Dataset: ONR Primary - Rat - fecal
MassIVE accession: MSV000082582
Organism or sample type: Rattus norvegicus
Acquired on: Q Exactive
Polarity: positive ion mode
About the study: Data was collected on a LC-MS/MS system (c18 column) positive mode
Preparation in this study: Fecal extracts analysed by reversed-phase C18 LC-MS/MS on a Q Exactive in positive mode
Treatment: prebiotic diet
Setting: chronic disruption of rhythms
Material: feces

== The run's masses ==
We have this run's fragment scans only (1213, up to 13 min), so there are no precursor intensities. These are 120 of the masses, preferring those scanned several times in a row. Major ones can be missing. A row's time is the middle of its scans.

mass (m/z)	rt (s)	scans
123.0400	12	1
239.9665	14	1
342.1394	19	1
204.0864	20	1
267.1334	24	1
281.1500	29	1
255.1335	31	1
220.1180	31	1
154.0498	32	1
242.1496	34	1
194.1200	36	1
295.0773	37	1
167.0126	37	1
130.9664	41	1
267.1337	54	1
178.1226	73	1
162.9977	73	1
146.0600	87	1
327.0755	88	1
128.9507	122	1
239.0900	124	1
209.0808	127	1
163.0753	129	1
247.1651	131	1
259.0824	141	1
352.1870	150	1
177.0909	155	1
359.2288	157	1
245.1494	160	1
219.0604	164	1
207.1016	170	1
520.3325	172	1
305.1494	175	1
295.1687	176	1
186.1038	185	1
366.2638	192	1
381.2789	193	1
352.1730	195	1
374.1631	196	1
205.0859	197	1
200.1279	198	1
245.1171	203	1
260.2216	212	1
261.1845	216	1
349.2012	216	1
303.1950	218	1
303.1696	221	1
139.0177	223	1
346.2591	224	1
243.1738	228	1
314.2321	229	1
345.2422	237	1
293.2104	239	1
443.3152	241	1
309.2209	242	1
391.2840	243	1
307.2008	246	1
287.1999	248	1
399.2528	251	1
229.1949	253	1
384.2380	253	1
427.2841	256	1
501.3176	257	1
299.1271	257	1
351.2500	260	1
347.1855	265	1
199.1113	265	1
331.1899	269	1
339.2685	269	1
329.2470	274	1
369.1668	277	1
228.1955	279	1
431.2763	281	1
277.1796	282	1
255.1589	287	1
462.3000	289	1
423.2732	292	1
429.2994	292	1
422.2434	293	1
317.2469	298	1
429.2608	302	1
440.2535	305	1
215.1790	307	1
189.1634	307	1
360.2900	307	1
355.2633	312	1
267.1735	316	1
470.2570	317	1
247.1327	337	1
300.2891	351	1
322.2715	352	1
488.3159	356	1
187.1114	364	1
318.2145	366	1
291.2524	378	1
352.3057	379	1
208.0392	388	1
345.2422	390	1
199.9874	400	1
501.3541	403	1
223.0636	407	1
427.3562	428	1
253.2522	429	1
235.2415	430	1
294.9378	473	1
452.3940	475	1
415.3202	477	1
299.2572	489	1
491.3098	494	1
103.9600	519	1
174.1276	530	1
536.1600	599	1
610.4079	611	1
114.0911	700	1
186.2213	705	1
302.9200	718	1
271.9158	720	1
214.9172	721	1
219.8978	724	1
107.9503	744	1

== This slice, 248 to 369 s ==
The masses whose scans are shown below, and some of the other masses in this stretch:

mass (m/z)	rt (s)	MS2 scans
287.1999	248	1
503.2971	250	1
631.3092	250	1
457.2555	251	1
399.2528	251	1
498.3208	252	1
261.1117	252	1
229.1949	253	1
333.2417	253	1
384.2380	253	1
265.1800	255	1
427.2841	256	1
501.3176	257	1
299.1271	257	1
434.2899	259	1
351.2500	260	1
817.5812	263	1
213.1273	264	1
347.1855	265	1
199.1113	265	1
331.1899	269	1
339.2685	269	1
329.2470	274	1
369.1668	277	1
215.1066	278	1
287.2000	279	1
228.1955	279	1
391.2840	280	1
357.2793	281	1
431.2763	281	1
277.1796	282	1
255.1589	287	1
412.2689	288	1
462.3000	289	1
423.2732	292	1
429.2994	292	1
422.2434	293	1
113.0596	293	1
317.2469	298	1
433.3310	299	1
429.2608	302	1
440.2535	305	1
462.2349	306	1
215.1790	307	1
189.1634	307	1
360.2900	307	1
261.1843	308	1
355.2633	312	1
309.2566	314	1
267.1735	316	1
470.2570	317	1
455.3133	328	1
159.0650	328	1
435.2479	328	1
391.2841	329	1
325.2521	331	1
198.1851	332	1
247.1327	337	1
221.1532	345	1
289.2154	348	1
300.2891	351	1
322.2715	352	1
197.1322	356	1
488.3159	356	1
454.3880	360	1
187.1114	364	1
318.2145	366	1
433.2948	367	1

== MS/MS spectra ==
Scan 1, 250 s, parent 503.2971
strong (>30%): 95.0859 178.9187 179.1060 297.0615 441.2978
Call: The ion is C27H44NaO7+. Confidence 0.90.
Assigned peaks: 441.2978 C26H42NaO4+ (CH2O3 lost) | 179.1060 C11H15O2+ | 95.0859 C7H11+

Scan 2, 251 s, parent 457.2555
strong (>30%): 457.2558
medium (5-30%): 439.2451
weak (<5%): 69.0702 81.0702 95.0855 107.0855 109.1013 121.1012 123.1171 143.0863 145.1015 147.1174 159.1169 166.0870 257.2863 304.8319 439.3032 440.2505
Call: Ion C25H38NaO6+, likely [M+Na]+ of C25H38O6; structure open. Confidence 0.90. Class: Prenol lipids.
Assigned peaks: 457.2558 C25H38NaO6+ precursor | 439.2451 C25H36NaO5+ (H2O lost) | 121.1012 C9H13+ | 81.0702 C6H9+

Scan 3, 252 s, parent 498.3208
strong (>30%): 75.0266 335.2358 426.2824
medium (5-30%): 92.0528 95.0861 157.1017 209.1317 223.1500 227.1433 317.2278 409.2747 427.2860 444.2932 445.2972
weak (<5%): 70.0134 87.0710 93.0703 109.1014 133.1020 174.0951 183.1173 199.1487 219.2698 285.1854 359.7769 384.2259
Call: By mass alone: 157.1017 C12H13+, 95.0861 C7H11+. No formula scored well. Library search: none.

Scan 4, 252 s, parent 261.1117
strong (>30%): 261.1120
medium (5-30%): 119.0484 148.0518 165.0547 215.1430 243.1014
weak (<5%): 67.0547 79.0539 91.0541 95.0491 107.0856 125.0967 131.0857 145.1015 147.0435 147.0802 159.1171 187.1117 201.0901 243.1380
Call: The ion is C15H17O4+. Confidence 0.99.
Assigned peaks: 261.1120 C15H17O4+ precursor | 243.1014 C15H15O3+ (H2O lost) | 187.1117 C13H15O+ (C2H2O3 lost) | 165.0547 C9H9O3+ (C6H8O lost) | 159.1171 C12H15+ | 148.0518 C9H8O2+• | 147.0802 C10H11O+ | 147.0435 C9H7O2+ | 145.1015 C11H13+ | 131.0857 C10H11+ | 125.0967 C8H13O+ | 119.0484 C8H7O+ | 107.0856 C8H11+ | 95.0491 C6H7O+ | 91.0541 C7H7+ | 79.0539 C6H7+ | 67.0547 C5H7+

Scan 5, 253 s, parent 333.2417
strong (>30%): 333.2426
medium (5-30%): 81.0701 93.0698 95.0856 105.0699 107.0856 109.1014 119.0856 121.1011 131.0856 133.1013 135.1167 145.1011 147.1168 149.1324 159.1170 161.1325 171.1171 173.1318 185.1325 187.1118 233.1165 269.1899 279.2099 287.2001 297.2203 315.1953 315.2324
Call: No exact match. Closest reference: FA 20:5 ethyl ester ([M+H]+ 331.2632), shifted by +1.9793 (+O -CH2). So [M+H]+ of C21H32O3. Treat the relationship as a lead only.
Assigned peaks: 333.2426 C21H33O3+ precursor | 287.2001 C19H27O2+ (C2H6O lost) | 269.1899 C19H25O+ | 187.1118 C13H15O+ | 185.1325 C14H17+ | 173.1318 C13H17+ | 171.1171 C13H15+ | 161.1325 C12H17+ | 159.1170 C12H15+ | 149.1324 C11H17+ | 147.1168 C11H15+ | 145.1011 C11H13+ | 135.1167 C10H15+ | 133.1013 C10H13+ | 131.0856 C10H11+ | 121.1011 C9H13+ | 119.0856 C9H11+ | 109.1014 C8H13+ | 107.0856 C8H11+ | 105.0699 C8H9+ | 95.0856 C7H11+ | 93.0698 C7H9+ | 81.0701 C6H9+

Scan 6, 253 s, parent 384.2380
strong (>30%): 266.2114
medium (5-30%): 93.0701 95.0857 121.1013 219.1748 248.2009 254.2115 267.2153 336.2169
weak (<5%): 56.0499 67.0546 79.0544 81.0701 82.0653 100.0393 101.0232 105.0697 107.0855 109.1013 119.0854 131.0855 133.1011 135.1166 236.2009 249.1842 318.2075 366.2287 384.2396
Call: Ion formula probably C20H34NO6+. Confidence 0.76.
Assigned peaks: 384.2396 C20H34NO6+ precursor | 336.2169 C19H30NO4+ (CH4O2 lost) | 318.2075 C19H28NO3+ | 266.2114 C16H28NO2+ | 254.2115 C15H28NO2+ | 248.2009 C16H26NO+ | 236.2009 C15H26NO+ | 219.1748 C15H23O+ | 121.1013 C9H13+ | 107.0855 C8H11+ | 95.0857 C7H11+ | 93.0701 C7H9+ | 82.0653 C5H8N+ | 81.0701 C6H9+ | 67.0546 C5H7+

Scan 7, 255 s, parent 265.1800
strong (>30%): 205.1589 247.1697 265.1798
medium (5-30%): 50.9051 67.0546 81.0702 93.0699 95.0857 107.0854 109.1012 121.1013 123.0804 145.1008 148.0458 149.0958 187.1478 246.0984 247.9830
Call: The ion is C16H25O3+. Confidence 1.00.
Assigned peaks: 265.1798 C16H25O3+ precursor | 247.1697 C16H23O2+ (H2O lost) | 205.1589 C14H21O+ (C2H4O2 lost) | 187.1478 C14H19+ (C2H6O3 lost) | 149.0958 C10H13O+ | 145.1008 C11H13+ | 123.0804 C8H11O+ | 121.1013 C9H13+ | 109.1012 C8H13+ | 107.0854 C8H11+ | 95.0857 C7H11+ | 93.0699 C7H9+ | 81.0702 C6H9+ | 67.0546 C5H7+

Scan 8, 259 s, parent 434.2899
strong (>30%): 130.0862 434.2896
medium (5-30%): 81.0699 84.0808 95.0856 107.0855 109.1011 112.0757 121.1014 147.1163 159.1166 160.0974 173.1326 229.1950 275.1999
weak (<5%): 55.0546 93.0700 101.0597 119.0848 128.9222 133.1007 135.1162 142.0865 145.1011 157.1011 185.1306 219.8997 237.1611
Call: The ion is C25H40NO5+. Confidence 0.99.
Assigned peaks: 434.2896 C25H40NO5+ precursor | 275.1999 C18H27O2+ | 229.1950 C17H25+ | 173.1326 C13H17+ | 160.0974 C7H14NO3+ | 159.1166 C12H15+ | 157.1011 C12H13+ | 147.1163 C11H15+ | 145.1011 C11H13+ | 142.0865 C7H12NO2+ | 135.1162 C10H15+ | 133.1007 C10H13+ | 130.0862 C6H12NO2+ | 121.1014 C9H13+ | 119.0848 C9H11+ | 112.0757 C6H10NO+ | 109.1011 C8H13+ | 107.0855 C8H11+ | 101.0597 C5H9O2+ | 95.0856 C7H11+ | 93.0700 C7H9+ | 84.0808 C5H10N+ | 81.0699 C6H9+ | 55.0546 C4H7+

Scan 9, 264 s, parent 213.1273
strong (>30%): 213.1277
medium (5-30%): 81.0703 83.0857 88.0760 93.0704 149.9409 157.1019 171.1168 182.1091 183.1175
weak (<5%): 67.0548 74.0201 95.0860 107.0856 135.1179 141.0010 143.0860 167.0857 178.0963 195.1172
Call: The ion is C15H17O+. Confidence 0.96.
Assigned peaks: 213.1277 C15H17O+ precursor | 195.1172 C15H15+ (H2O lost) | 183.1175 C14H15+ (CH2O lost) | 182.1091 C14H14+• | 171.1168 C13H15+ (C2H2O lost) | 167.0857 C13H11+ (C2H6O lost) | 157.1019 C12H13+ (C3H4O lost) | 143.0860 C11H11+ (C4H6O lost) | 107.0856 C8H11+ | 95.0860 C7H11+ | 93.0704 C7H9+ | 83.0857 C6H11+ | 81.0703 C6H9+ | 67.0548 C5H7+

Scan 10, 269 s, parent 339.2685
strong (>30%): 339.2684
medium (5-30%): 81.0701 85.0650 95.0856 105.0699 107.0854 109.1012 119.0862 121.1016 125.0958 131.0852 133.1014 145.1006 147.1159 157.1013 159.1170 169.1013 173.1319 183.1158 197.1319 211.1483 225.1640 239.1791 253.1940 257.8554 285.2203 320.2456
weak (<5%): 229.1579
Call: Ion formula probably C24H35O+. Confidence 0.84.
Assigned peaks: 339.2684 C24H35O+ precursor | 285.2203 C20H29O+ (C4H6 lost) | 239.1791 C18H23+ | 229.1579 C16H21O+ | 225.1640 C17H21+ | 211.1483 C16H19+ | 197.1319 C15H17+ | 173.1319 C13H17+ | 169.1013 C13H13+ | 159.1170 C12H15+ | 157.1013 C12H13+ | 147.1159 C11H15+ | 145.1006 C11H13+ | 133.1014 C10H13+ | 131.0852 C10H11+ | 125.0958 C8H13O+ | 121.1016 C9H13+ | 119.0862 C9H11+ | 109.1012 C8H13+ | 107.0854 C8H11+ | 105.0699 C8H9+ | 95.0856 C7H11+ | 85.0650 C5H9O+ | 81.0701 C6H9+

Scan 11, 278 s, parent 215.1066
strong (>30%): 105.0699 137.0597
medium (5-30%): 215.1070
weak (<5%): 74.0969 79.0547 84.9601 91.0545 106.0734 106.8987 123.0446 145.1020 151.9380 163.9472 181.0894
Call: The ion is C14H15O2+. Confidence 1.00. Class: Stilbenes.
Assigned peaks: 215.1070 C14H15O2+ precursor | 137.0597 C8H9O2+ (C6H6 lost) | 105.0699 C8H9+

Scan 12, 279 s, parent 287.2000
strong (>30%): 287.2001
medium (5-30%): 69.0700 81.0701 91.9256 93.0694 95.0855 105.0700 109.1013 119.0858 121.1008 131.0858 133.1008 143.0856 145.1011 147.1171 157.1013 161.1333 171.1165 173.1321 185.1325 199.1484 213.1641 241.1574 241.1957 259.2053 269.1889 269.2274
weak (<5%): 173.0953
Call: The ion is C19H27O2+. Confidence 1.00.
Assigned peaks: 287.2001 C19H27O2+ precursor | 259.2053 C18H27O+ (CO lost) | 241.1957 C18H25+ (CH2O2 lost) | 213.1641 C16H21+ (C3H6O2 lost) | 199.1484 C15H19+ (C4H8O2 lost) | 185.1325 C14H17+ | 173.1321 C13H17+ | 173.0953 C12H13O+ | 171.1165 C13H15+ | 161.1333 C12H17+ | 157.1013 C12H13+ | 147.1171 C11H15+ | 145.1011 C11H13+ | 143.0856 C11H11+ | 133.1008 C10H13+ | 131.0858 C10H11+ | 121.1008 C9H13+ | 119.0858 C9H11+ | 109.1013 C8H13+ | 105.0700 C8H9+ | 95.0855 C7H11+ | 93.0694 C7H9+ | 81.0701 C6H9+ | 69.0700 C5H9+

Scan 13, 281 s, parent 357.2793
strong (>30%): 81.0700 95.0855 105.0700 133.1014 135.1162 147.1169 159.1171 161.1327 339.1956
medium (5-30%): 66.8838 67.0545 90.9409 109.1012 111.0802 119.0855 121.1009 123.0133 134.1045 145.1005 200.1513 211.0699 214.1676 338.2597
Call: Ion formula probably C24H37O2+. Confidence 0.79.
Assigned peaks: 338.2597 C24H34O+• | 161.1327 C12H17+ | 159.1171 C12H15+ | 147.1169 C11H15+ | 145.1005 C11H13+ | 135.1162 C10H15+ | 133.1014 C10H13+ | 121.1009 C9H13+ | 119.0855 C9H11+ | 111.0802 C7H11O+ | 109.1012 C8H13+ | 105.0700 C8H9+ | 95.0855 C7H11+ | 81.0700 C6H9+ | 67.0545 C5H7+

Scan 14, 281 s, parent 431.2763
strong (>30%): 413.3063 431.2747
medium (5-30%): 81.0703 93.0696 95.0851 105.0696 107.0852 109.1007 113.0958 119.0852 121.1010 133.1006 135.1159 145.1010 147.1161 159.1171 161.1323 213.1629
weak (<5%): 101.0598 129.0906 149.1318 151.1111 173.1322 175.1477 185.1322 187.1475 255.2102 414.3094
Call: Ion C24H40NaO5+, likely [M+Na]+ of C24H40O5; structure open. Confidence 0.93.
Assigned peaks: 431.2747 C24H40NaO5+ precursor | 255.2102 C19H27+ | 213.1629 C16H21+ | 187.1475 C14H19+ | 185.1322 C14H17+ | 175.1477 C13H19+ | 173.1322 C13H17+ | 161.1323 C12H17+ | 159.1171 C12H15+ | 151.1111 C10H15O+ | 149.1318 C11H17+ | 147.1161 C11H15+ | 145.1010 C11H13+ | 133.1006 C10H13+ | 129.0906 C7H13O2+ | 121.1010 C9H13+ | 119.0852 C9H11+ | 113.0958 C7H13O+ | 109.1007 C8H13+ | 107.0852 C8H11+ | 105.0696 C8H9+ | 101.0598 C5H9O2+ | 95.0851 C7H11+ | 93.0696 C7H9+ | 81.0703 C6H9+

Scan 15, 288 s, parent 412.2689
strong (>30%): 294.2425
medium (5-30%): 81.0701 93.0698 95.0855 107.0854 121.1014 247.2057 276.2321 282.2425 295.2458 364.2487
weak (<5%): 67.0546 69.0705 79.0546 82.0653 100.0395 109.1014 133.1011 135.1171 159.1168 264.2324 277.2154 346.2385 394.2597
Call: The ion is C22H38NO6+. Confidence 0.97.
Assigned peaks: 364.2487 C21H34NO4+ (CH4O2 lost) | 294.2425 C18H32NO2+ | 282.2425 C17H32NO2+ | 276.2321 C18H30NO+ | 247.2057 C17H27O+ | 159.1168 C12H15+ | 135.1171 C10H15+ | 121.1014 C9H13+ | 107.0854 C8H11+ | 95.0855 C7H11+ | 93.0698 C7H9+ | 81.0701 C6H9+ | 67.0546 C5H7+

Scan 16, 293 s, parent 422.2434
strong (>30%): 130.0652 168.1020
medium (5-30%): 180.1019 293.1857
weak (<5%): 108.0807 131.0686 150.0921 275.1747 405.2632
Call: Ion C25H32N3O3+, likely [M+H]+ of C25H31N3O3; structure open. Confidence 0.90.
Assigned peaks: 293.1857 C16H25N2O3+ | 180.1019 C10H14NO2+ | 168.1020 C9H14NO2+ | 130.0652 C9H8N+ | 108.0807 C7H10N+

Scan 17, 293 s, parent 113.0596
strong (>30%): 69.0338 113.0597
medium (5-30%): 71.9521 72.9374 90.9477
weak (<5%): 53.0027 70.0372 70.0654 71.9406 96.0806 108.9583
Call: Likely (Hydroxyethyl)methacrylate, C=C(C)C(=O)OCCO (C6H10O3, [M+H-H2O]+). Confidence 0.71.
Chance of each structure for C6H10O3 [M+H-H2O]+: (Hydroxyethyl)methacrylate, C=C(C)C(=O)OCCO: 0.71 | something else: 0.29
Assigned peaks: 113.0597 C6H9O2+ precursor | 69.0338 C4H5O+ (C2H4O lost) | 53.0027 C3HO+ (C3H8O lost)

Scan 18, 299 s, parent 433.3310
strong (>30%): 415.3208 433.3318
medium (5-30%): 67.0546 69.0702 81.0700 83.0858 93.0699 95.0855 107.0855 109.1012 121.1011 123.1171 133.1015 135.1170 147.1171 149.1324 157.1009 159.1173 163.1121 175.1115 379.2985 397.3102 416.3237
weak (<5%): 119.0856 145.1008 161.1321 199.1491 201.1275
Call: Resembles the [M+H-H2O]+ spectrum of ChenoDeoxyCholic acid (CC(CCC(=O)O)C1CCC2C3C(O)CC4CC(O)CCC4(C)C3CCC12C, m/z 375.2894); the precursor differs by +C3H6O. Ion formula C27H45O4+. The scaffold is a hypothesis.
Assigned peaks: 433.3318 C27H45O4+ precursor | 415.3208 C27H43O3+ (H2O lost) | 397.3102 C27H41O2+ (2 H2O lost) | 379.2985 C27H39O+ (3 H2O lost) | 175.1115 C12H15O+ | 163.1121 C11H15O+ | 161.1321 C12H17+ | 159.1173 C12H15+ | 157.1009 C12H13+ | 149.1324 C11H17+ | 147.1171 C11H15+ | 145.1008 C11H13+ | 135.1170 C10H15+ | 133.1015 C10H13+ | 123.1171 C9H15+ | 121.1011 C9H13+ | 119.0856 C9H11+ | 109.1012 C8H13+ | 107.0855 C8H11+ | 95.0855 C7H11+ | 93.0699 C7H9+ | 83.0858 C6H11+ | 81.0700 C6H9+ | 69.0702 C5H9+ | 67.0546 C5H7+

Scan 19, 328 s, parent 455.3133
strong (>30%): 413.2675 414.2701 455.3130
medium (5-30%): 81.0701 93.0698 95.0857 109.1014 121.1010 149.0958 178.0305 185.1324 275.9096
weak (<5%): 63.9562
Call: Ion formula probably C27H44NaO4+. A better scan would help confirm this. Confidence 0.87.
Chance of each structure for C27H44O4 [M+Na]+: Calcitetrol, C=C1C(=CC=C2CCCC3(C)C2CCC3C(C)CCC(O)C(C)(C)O)CC(O)CC1O: 0.21 | something else: 0.79
Assigned peaks: 455.3130 C27H44NaO4+ precursor | 413.2675 C24H38NaO4+ (C3H6 lost) | 185.1324 C14H17+ | 149.0958 C10H13O+ | 121.1010 C9H13+ | 109.1014 C8H13+ | 95.0857 C7H11+ | 93.0698 C7H9+ | 81.0701 C6H9+

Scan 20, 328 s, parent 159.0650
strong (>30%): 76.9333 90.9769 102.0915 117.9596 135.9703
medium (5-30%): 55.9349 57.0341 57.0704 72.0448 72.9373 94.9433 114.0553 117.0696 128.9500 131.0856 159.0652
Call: Likely inorganic or metal-containing ion. A better scan would help confirm this. Confidence 0.78.

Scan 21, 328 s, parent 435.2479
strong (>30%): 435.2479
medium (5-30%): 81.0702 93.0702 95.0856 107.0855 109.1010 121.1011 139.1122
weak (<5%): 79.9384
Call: By mass alone: 139.1122 C9H15O+, 121.1011 C9H13+, 109.1010 C8H13+, 107.0855 C8H11+, 95.0856 C7H11+, 93.0702 C7H9+, 81.0702 C6H9+. Ranked ion formulas (unconfirmed): C23H35N2O6+, score 0.46. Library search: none.

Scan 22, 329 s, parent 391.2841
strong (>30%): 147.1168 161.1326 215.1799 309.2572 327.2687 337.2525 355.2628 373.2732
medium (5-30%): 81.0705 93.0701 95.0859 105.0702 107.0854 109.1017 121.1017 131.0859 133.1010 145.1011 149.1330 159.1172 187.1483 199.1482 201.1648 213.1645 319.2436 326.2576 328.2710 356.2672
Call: C24H38O4, seen as [M+H]+. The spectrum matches 12-Ketolithocholic acid, CC(CCC(=O)O)C1CCC2C3CCC4CC(O)CCC4(C)C3CC(=O)C12C (MSI level 2).
Assigned peaks: 373.2732 C24H37O3+ (H2O lost) | 355.2628 C24H35O2+ (2 H2O lost) | 337.2525 C24H33O+ (3 H2O lost) | 327.2687 C23H35O+ (CH2O2 + H2O lost) | 309.2572 C23H33+ | 215.1799 C16H23+ | 213.1645 C16H21+ | 201.1648 C15H21+ | 199.1482 C15H19+ | 187.1483 C14H19+ | 161.1326 C12H17+ | 159.1172 C12H15+ | 149.1330 C11H17+ | 147.1168 C11H15+ | 145.1011 C11H13+ | 133.1010 C10H13+ | 131.0859 C10H11+ | 121.1017 C9H13+ | 109.1017 C8H13+ | 107.0854 C8H11+ | 105.0702 C8H9+ | 95.0859 C7H11+

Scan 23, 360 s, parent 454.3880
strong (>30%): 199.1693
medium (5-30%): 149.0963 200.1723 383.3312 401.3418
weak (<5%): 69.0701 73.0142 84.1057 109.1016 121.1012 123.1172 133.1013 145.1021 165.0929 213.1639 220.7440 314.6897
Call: [M+NH4]+ of C27H48O4; a weak lead is 5beta-cholestane-3alpha,7alpha,12alpha,26-tetrol, CC(CO)CCCC(C)C1CCC2C3C(O)CC4CC(O)CCC4(C)C3CC(O)C12C or something close to it. Confidence 0.58. Class: Steroids and steroid derivatives.
Chance of each structure for C27H48O4 [M+NH4]+: 5beta-cholestane-3alpha,7alpha,12alpha,26-tetrol, CC(CO)CCCC(C)C1CCC2C3C(O)CC4CC(O)CCC4(C)C3CC(O)C12C: 0.14 | 5beta-Cholestane-3alpha,7alpha,12alpha,23-tetrol, CC(C)CC(O)CC(C)C1CCC2C3C(O)CC4CC(O)CCC4(C)C3CC(O)C12C: 0.06 | 5beta-cholestane-3alpha,7alpha,12alpha,24-tetrol, CC(C)C(O)CCC(C)C1CCC2C3C(O)CC4CC(O)CCC4(C)C3CC(O)C12C: 0.05 | CCC1C(O)C2C(CC(O)C3(C)C(C(C)CC(C)CO)CCC23)C2(C)CCC(O)CC12: 0.04 | Cholestane-3,7,12,25-tetrol, CC(CCCC(C)(C)O)C1CCC2C3C(O)CC4CC(O)CCC4(C)C3CC(O)C12C: 0.03 | something else: 0.68
Assigned peaks: 401.3418 C27H45O2+ (2 H2O + NH3 lost) | 383.3312 C27H43O+ | 199.1693 C12H23O2+ | 149.0963 C10H13O+

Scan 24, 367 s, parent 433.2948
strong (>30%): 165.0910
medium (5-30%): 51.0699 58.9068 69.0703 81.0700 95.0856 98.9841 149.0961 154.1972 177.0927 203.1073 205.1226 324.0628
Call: Ion formula probably C26H41O5+. Confidence 0.68.
Assigned peaks: 205.1226 C13H17O2+ | 203.1073 C13H15O2+ | 165.0910 C10H13O2+ | 149.0961 C10H13O+ | 95.0856 C7H11+ | 81.0700 C6H9+ | 69.0703 C5H9+

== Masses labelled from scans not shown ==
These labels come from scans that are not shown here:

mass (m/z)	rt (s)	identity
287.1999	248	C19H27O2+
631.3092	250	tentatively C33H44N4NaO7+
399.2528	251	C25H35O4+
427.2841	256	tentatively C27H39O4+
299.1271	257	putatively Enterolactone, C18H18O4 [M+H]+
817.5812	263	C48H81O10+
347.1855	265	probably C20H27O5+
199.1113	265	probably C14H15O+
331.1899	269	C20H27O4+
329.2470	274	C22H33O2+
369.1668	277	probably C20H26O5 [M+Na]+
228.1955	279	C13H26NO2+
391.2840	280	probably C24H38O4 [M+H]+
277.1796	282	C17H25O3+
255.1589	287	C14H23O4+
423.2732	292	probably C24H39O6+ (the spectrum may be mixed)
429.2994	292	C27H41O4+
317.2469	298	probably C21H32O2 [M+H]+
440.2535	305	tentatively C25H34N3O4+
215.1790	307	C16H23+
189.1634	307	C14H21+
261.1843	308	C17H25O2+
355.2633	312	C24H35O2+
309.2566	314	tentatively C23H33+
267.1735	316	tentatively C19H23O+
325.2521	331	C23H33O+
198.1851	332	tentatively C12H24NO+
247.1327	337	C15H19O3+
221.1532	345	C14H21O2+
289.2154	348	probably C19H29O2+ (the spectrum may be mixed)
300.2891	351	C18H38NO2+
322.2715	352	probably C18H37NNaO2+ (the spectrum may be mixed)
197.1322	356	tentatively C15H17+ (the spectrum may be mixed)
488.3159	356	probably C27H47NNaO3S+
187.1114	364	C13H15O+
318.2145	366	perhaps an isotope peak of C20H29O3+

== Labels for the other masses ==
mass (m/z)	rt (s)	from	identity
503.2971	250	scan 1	C27H44NaO7+
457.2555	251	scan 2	probably C25H38O6 [M+Na]+
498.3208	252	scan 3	unknown
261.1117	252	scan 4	C15H17O4+
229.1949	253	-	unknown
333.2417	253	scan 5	probably C21H32O3 [M+H]+
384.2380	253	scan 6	tentatively C20H34NO6+
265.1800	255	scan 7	C16H25O3+
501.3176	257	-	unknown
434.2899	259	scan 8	C25H40NO5+
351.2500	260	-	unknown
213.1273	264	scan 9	C15H17O+
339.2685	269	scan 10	tentatively C24H35O+
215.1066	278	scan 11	C14H15O2+
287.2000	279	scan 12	C19H27O2+
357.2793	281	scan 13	tentatively C24H37O2+
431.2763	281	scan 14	probably C24H40O5 [M+Na]+
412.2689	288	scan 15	C22H38NO6+
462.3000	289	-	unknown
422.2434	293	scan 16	probably C25H31N3O3 [M+H]+
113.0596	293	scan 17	likely (Hydroxyethyl)methacrylate, C6H10O3 [M+H-H2O]+, usually a lab contaminant
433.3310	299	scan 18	C27H45O4+
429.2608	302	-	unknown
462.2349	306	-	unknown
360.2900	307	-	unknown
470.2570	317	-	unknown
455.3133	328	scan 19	tentatively C27H44NaO4+
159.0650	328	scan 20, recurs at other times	probably an inorganic or metal-containing ion (perhaps background, or a peak's tail)
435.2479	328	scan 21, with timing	probably [M+2Na-H]+ of the molecule that gives 391.2841 (putatively 12-Ketolithocholic acid)
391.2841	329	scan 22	putatively 12-Ketolithocholic acid, C24H38O4 [M+H]+
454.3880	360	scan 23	tentatively 5beta-cholestane-3alpha,7alpha,12alpha,26-tetrol or an isomer, C27H48O4 [M+NH4]+
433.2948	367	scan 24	tentatively C26H41O5+

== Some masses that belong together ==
- At 329 s, 2 masses probably come from one molecule, putatively 12-Ketolithocholic acid (C24H38O4): 391.2841 [M+H]+ and 435.2479 [M+2Na-H]+.